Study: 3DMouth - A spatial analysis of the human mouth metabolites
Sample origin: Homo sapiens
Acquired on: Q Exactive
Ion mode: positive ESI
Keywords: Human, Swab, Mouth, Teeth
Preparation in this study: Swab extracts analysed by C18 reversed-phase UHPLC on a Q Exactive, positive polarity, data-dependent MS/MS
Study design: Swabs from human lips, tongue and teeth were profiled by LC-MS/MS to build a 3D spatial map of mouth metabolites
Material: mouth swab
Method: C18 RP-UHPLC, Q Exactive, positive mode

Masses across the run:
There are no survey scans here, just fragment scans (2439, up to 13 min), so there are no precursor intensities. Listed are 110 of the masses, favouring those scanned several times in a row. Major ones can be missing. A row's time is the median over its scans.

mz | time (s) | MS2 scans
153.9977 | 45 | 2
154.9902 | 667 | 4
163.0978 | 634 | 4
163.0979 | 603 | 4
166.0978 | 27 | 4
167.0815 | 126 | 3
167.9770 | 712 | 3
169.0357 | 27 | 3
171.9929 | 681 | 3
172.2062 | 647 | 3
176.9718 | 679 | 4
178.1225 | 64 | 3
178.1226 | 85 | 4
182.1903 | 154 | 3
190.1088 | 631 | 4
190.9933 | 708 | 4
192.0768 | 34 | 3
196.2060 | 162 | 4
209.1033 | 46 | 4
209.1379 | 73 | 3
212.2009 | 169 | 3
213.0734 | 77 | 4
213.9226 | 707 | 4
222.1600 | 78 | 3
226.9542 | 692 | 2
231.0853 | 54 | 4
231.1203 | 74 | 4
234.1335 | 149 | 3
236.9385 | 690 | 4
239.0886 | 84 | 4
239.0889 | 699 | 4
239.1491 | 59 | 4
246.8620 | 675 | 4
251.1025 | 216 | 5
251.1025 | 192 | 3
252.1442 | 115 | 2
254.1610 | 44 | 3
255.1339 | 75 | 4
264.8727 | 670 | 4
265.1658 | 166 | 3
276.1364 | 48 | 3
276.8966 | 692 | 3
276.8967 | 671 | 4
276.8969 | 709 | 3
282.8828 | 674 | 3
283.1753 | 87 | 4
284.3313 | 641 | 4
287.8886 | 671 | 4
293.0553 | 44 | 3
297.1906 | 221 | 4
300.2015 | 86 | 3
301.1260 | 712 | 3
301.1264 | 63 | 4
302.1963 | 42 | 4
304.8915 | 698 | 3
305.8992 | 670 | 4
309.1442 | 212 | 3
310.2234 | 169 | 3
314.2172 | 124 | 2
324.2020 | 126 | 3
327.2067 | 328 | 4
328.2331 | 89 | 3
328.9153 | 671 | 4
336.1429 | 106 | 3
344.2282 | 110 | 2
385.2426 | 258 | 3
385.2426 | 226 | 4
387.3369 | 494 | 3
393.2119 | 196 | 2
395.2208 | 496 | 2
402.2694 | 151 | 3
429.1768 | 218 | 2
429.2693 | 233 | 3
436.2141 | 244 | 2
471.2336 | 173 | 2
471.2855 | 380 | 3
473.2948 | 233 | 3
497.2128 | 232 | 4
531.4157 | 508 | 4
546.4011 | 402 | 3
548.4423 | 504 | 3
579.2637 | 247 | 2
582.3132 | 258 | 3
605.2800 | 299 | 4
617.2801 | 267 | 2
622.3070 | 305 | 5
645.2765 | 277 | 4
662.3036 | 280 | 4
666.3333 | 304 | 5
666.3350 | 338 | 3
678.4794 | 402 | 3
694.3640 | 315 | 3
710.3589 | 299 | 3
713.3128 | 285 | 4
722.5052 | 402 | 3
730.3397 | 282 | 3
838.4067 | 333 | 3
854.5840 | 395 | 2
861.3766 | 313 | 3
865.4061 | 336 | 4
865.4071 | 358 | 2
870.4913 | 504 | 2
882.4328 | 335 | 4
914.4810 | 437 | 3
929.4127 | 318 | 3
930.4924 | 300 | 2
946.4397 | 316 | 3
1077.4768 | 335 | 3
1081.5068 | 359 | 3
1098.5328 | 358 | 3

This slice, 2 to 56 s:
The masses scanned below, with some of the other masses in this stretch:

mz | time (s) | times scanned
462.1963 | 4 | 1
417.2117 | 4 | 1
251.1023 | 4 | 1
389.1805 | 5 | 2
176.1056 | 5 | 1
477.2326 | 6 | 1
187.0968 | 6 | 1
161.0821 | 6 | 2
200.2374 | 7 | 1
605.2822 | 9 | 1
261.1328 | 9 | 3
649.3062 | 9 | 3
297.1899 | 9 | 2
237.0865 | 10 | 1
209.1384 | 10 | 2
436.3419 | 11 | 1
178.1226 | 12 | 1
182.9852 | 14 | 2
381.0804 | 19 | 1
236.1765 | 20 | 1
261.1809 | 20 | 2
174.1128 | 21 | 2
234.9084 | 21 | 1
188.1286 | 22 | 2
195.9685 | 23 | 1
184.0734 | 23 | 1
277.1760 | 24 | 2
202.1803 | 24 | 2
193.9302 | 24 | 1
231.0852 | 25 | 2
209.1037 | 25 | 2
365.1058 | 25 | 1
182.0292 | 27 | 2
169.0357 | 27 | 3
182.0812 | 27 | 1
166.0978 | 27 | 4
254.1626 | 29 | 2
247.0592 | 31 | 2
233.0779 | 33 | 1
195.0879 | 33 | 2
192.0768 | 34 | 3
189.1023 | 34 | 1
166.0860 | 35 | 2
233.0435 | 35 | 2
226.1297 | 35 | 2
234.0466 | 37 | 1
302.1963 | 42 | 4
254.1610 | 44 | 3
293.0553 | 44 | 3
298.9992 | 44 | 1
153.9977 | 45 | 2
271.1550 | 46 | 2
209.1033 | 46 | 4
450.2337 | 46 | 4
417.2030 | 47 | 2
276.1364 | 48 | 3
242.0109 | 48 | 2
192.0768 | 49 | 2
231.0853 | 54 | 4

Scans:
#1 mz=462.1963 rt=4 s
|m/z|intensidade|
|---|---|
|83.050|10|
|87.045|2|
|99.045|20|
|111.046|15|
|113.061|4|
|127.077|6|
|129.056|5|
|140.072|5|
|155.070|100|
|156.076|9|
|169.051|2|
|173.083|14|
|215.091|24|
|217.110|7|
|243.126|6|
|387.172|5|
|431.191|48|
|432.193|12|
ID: Candidate ion formulas, none certain: C20H32NO11+, score 0.27. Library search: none.

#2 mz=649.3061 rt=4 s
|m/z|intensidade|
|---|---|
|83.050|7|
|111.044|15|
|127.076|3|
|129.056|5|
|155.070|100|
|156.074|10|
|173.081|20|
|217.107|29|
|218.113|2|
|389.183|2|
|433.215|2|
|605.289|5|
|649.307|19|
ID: Tentative composition C30H49O15+.
Peak formulas, by exact mass: 83.050 C5H7O+ | 111.044 C6H7O2+ | 129.056 C6H9O3+ | 605.289 C28H45O14+ (loss of C2H4O) | 649.307 C30H49O15+ precursor
Chance of each structure for C30H48O15 [M+H]+: O=C1CCCCC(=O)OCCOCCOC(=O)CCCCC(=O)OCCOCCOC(=O)CCCCC(=O)OCCOCCO1 (in silico), p=0.22 | none of these, p=0.78

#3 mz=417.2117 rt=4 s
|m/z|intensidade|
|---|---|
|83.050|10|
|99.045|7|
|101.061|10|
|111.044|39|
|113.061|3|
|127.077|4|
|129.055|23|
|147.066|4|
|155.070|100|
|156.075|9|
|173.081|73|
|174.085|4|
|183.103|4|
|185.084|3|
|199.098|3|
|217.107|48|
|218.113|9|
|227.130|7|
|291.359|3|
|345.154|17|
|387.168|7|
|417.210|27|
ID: C20H33O9+; most likely C20H32O9 as [M+H]+. No structure assigned.
Peak formulas, by exact mass: 83.050 C5H7O+ | 99.045 C5H7O2+ | 101.061 C5H9O2+ | 111.044 C6H7O2+ | 129.055 C6H9O3+ | 183.103 C10H15O3+ | 227.130 C12H19O4+ | 345.154 C16H25O8+ (loss of C4H8O) | 387.168 C18H27O9+ (loss of C2H6) | 417.210 C20H33O9+ precursor
Chance of each structure for C20H32O9 [M+H]+: O=C1CCCCC(=O)OCCOCCOC(=O)CCCCC(=O)OCCCCO1 (in silico), p=0.12 | CC1CCOC(=O)CCCCC(=O)OCCOCCOC(=O)CCCCC(=O)O1 (in silico), p=0.03 | none of these, p=0.85

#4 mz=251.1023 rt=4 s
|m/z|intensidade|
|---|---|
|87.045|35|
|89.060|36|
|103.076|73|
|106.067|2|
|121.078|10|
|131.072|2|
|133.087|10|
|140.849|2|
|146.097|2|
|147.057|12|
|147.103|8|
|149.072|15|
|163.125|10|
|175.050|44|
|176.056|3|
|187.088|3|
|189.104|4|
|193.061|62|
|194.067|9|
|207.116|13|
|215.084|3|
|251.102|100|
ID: Small ions: 89.060 C4H9O2+, 87.045 C4H7O2+. Candidate ion formulas, none certain: C12H15N2O4+, score 0.48. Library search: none.

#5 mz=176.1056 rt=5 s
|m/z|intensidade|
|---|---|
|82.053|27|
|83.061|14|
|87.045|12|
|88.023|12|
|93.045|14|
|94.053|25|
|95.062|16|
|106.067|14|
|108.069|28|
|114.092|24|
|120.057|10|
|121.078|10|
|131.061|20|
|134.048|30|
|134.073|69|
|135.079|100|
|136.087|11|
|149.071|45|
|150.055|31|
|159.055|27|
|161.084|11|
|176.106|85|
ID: Tentative composition C11H14NO+. A better scan would help confirm this.

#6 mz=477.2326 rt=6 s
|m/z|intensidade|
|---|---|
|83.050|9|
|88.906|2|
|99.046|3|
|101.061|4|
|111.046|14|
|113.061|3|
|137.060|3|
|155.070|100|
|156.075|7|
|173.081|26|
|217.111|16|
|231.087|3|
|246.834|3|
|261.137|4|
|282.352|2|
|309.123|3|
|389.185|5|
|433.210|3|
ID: C22H37O11+; most likely C22H36O11 as [M+H]+. No structure assigned.
Peak formulas, by exact mass: 83.050 C5H7O+ | 111.046 C6H7O2+ | 261.137 C12H21O6+ | 389.185 C18H29O9+ (loss of C4H8O2)
Chance of each structure for C22H36O11 [M+H]+: O=C1CCCCC(=O)OCCOCCOC(=O)CCCCC(=O)OCCOCCOCCO1 (in silico), p=0.20 | none of these, p=0.80

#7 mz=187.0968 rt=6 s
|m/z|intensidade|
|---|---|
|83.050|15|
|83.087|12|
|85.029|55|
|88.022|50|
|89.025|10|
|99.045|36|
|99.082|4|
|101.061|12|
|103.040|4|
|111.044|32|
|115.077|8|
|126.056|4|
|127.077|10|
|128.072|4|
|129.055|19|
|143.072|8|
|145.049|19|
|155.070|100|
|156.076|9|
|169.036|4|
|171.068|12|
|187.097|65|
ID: C9H15O4+; most likely C9H14O4 as [M+H]+. No structure assigned.
Peak formulas, by exact mass: 83.050 C5H7O+ | 83.087 C6H11+ | 85.029 C4H5O2+ | 99.045 C5H7O2+ (loss of C4H8O2) | 101.061 C5H9O2+ (loss of C4H6O2) | 111.044 C6H7O2+ (loss of C3H8O2) | 115.077 C6H11O2+ (loss of C3H4O2) | 127.077 C7H11O2+ (loss of C2H4O2) | 129.055 C6H9O3+ (loss of C3H6O) | 143.072 C7H11O3+ (loss of C2H4O) | 145.049 C6H9O4+ (loss of C3H6) | 171.068 C8H11O4+ (loss of CH4) | 187.097 C9H15O4+ precursor
Chance of each structure for C9H14O4 [M+H]+: 4-(1-methoxyethoxy)-2,5-dimethylfuran-3-one, COC(C)OC1=C(C)OC(C)C1=O, p=0.16 | none of these, p=0.84

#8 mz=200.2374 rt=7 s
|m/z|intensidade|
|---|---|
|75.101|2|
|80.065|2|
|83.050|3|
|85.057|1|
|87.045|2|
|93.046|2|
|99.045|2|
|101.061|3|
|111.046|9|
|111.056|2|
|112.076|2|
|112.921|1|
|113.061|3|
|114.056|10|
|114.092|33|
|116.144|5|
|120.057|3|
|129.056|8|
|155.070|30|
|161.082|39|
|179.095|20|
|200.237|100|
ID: Tentative composition C13H30N+. A better scan would help confirm this. Some main peaks are unassigned, so the spectrum may be mixed.

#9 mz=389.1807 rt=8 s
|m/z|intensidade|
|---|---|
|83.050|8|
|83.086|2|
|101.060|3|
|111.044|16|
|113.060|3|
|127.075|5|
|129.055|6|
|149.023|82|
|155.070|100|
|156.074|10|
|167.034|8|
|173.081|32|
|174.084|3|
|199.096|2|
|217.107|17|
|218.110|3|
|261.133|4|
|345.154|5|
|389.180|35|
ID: Tentatively 1,4,7,14,17-pentaoxacyclotricosane-8,13,18,23-tetrone, O=C1CCCCC(=O)OCCOC(=O)CCCCC(=O)OCCOCCO1 (C18H28O9, [M+H]+).
Peak formulas, by exact mass: 83.050 C5H7O+ | 111.044 C6H7O2+ | 127.075 C7H11O2+ | 129.055 C6H9O3+ | 149.023 C8H5O3+ | 167.034 C8H7O4+ | 345.154 C16H25O8+ (loss of C2H4O) | 389.180 C18H29O9+ precursor
Chance of each structure for C18H28O9 [M+H]+: 1,4,7,14,17-pentaoxacyclotricosane-8,13,18,23-tetrone, O=C1CCCCC(=O)OCCOC(=O)CCCCC(=O)OCCOCCO1, p=0.65 | none of these, p=0.35

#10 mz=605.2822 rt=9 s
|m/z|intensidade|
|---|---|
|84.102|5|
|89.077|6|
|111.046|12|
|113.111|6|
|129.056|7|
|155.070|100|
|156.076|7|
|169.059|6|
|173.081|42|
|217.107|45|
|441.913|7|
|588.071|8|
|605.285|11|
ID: Tentative composition C28H45O14+.
Peak formulas, by exact mass: 111.046 C6H7O2+ | 129.056 C6H9O3+ | 605.285 C28H45O14+ precursor

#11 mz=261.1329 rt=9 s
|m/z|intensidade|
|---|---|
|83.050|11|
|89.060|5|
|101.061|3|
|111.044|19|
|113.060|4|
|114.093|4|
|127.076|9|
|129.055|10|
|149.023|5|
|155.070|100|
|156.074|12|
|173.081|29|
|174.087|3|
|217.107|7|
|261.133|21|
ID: Probably not a sample metabolite as such: magnesium adduct ion, MgC12H19N3O2+.

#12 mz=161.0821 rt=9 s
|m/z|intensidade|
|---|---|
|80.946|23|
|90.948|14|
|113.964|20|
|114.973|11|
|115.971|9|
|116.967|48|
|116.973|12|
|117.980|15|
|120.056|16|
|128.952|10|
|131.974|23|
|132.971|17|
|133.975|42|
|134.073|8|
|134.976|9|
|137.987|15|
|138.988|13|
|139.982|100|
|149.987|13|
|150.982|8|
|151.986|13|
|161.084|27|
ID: Reads as inorganic or metal-containing ion.

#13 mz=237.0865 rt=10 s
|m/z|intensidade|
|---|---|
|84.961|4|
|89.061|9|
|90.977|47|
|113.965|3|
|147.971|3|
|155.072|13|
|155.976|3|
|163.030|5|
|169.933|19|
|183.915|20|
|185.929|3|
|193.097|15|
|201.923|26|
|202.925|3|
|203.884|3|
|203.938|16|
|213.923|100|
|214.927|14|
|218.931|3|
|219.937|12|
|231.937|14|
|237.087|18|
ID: Losses from the precursor: CO2 to 193.097. Small ions: 89.061 C4H9O2+. No formula scored well. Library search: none.

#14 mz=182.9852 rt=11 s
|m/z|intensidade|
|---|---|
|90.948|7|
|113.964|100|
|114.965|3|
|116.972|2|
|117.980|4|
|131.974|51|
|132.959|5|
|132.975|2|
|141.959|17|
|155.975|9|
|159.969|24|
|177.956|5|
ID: Reads as inorganic or metal-containing ion.

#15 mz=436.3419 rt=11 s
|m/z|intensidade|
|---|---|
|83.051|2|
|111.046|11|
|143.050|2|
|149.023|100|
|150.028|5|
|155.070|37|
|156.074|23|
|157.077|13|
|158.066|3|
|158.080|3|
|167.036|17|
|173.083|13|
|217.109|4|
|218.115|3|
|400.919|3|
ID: C26H46NO4+; most likely C26H42O4 as [M+NH4]+. No structure assigned. Class: Benzene and substituted derivatives. A better scan would help confirm this.
Peak formulas, by exact mass: 111.046 C6H7O2+ | 149.023 C8H5O3+
Chance of each structure for C26H42O4 [M+NH4]+: Dinonyl phthalate, CCCCCCCCCOC(=O)c1ccccc1C(=O)OCCCCCCCCC, p=0.07 | dinonan-2-yl benzene-1,3-dicarboxylate, CCCCCCCC(C)OC(=O)c1cccc(C(=O)OC(C)CCCCCCC)c1, p=0.03 | none of these, p=0.90

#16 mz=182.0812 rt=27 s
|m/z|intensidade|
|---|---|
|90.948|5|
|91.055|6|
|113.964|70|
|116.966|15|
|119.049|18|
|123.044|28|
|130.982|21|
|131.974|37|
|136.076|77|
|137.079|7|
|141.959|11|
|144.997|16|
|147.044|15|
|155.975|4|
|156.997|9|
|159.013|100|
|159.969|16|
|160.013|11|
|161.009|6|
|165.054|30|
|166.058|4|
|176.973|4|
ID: The ion is C9H12NO3+. Some main peaks are unassigned, so the spectrum may be mixed.

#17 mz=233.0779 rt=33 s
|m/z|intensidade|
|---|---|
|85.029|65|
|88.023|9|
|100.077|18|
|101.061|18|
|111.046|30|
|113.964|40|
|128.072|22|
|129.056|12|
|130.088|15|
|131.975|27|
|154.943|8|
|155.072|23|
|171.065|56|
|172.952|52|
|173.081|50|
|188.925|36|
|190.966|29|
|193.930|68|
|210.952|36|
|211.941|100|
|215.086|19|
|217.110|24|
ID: No formula scored well. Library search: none.

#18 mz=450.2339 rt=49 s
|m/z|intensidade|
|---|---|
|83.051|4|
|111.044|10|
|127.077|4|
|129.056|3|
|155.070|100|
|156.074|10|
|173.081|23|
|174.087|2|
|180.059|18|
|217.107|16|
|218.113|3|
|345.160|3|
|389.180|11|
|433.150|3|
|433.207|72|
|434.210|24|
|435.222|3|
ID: [M+NH4]+ of C20H32O10, probably 1,4,7,14,17,20-hexaoxacyclohexacosane-8,13,21,26-tetrone, O=C1CCCCC(=O)OCCOCCOC(=O)CCCCC(=O)OCCOCCO1. Class: Carboxylic acids and derivatives.
Peak formulas, by exact mass: 83.051 C5H7O+ | 111.044 C6H7O2+ | 389.180 C18H29O9+ (loss of C2H7NO) | 433.207 C20H33O10+ (loss of NH3)
Chance of each structure for C20H32O10 [M+NH4]+: 1,4,7,14,17,20-hexaoxacyclohexacosane-8,13,21,26-tetrone, O=C1CCCCC(=O)OCCOCCOC(=O)CCCCC(=O)OCCOCCO1, p=0.73 | none of these, p=0.27

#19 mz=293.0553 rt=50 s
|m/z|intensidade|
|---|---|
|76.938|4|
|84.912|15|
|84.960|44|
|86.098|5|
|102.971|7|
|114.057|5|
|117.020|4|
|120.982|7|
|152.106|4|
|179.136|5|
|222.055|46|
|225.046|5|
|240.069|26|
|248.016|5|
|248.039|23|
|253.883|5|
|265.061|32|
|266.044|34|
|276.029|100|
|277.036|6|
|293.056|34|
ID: Probably not a sample metabolite as such: iron adduct ion, FeC10H18N2O3Na+.

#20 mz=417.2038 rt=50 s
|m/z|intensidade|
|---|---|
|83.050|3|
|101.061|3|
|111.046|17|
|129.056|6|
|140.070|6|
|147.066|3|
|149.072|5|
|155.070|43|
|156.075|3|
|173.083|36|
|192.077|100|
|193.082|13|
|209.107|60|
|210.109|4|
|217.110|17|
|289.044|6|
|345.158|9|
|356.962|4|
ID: Tentative composition C18H25N8O4+. This ion alone may not settle the call.
Peak formulas, by exact mass: 111.046 C6H7O2+ | 129.056 C6H9O3+ | 149.072 C8H9N2O+ | 192.077 C9H10N3O2+ | 209.107 C14H13N2+ | 289.044 C9H5N8O4+

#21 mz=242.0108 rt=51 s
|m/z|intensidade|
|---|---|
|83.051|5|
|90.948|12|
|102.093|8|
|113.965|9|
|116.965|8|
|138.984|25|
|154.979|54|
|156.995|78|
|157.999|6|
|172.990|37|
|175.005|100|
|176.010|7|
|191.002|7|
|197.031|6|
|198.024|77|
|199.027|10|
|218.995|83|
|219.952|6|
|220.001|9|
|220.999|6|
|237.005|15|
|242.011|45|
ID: Probably not a sample metabolite as such: iron adduct ion, FeC8H12NO4+.

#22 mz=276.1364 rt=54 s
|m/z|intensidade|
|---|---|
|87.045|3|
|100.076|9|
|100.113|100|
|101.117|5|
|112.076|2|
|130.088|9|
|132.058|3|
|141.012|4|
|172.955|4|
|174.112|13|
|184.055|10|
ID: Small ions: 100.113 C6H14N+. Candidate ion formulas, none certain: C12H23NO4P+, score 0.42; C14H18N3O3+, score 0.14. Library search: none.

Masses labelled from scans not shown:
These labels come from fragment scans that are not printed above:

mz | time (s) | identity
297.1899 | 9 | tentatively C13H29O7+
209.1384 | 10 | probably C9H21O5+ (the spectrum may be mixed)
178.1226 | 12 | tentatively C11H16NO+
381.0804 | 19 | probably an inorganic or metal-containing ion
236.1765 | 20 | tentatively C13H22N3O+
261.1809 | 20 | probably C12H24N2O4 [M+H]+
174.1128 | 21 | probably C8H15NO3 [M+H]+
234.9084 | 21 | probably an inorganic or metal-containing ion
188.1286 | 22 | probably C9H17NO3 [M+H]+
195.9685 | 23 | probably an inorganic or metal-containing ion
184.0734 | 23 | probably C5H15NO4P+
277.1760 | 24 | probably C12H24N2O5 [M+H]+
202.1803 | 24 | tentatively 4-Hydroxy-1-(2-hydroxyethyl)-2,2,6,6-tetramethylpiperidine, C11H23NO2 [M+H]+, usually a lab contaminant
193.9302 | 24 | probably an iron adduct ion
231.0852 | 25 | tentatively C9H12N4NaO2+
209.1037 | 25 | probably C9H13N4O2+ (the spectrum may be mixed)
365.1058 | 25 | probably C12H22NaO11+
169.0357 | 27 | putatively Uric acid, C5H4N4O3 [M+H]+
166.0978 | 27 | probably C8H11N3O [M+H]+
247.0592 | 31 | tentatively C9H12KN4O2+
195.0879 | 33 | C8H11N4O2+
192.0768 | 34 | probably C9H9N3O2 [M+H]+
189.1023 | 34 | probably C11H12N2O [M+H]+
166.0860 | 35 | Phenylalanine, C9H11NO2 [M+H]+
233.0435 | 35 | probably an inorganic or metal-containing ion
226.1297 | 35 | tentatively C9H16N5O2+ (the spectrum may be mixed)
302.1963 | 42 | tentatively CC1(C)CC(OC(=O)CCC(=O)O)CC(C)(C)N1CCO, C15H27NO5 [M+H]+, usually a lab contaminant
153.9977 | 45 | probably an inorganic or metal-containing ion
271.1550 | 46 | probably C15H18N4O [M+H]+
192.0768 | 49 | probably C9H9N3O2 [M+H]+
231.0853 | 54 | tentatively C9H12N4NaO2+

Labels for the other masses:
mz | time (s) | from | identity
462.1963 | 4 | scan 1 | not assigned
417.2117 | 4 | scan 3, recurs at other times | probably C20H32O9 [M+H]+ (perhaps background, or a peak's tail)
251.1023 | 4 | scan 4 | not assigned
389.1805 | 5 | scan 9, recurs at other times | tentatively 1,4,7,14,17-pentaoxacyclotricosane-8,13,18,23-tetrone, C18H28O9 [M+H]+, usually a lab contaminant (perhaps background, or a peak's tail)
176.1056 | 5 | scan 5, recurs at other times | tentatively C11H14NO+ (perhaps background, or a peak's tail)
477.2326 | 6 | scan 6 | probably C22H36O11 [M+H]+
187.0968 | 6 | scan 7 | probably C9H14O4 [M+H]+
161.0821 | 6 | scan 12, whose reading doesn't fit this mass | not assigned
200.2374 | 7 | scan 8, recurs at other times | tentatively C13H30N+ (the spectrum may be mixed) (perhaps background, or a peak's tail)
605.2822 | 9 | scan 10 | tentatively C28H45O14+
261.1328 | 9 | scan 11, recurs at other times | probably a magnesium adduct ion (perhaps background, or a peak's tail)
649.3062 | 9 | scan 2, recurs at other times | tentatively C30H49O15+ (perhaps background, or a peak's tail)
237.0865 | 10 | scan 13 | not assigned
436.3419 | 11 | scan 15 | probably C26H42O4 [M+NH4]+
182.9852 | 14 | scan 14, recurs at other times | probably an inorganic or metal-containing ion (perhaps background, or a peak's tail)
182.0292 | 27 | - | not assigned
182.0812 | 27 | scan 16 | probably C9H12NO3+ (the spectrum may be mixed)
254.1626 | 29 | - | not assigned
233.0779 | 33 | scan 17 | not assigned
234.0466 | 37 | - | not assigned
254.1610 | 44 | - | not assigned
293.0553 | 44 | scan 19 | probably an iron adduct ion
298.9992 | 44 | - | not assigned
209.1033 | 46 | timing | probably [M+NH4]+ of the molecule that gives 192.0768 (C9H9N3O2)
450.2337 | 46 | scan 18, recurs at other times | likely 1,4,7,14,17,20-hexaoxacyclohexacosane-8,13,21,26-tetrone, C20H32O10 [M+NH4]+, usually a lab contaminant (perhaps background, or a peak's tail)
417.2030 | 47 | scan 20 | tentatively C18H25N8O4+
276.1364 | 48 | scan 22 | not assigned
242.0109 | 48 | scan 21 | probably an iron adduct ion

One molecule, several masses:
- At 49 s, 2 masses probably come from one molecule, C9H9N3O2: 192.0768 [M+H]+ and 209.1033 [M+NH4]+.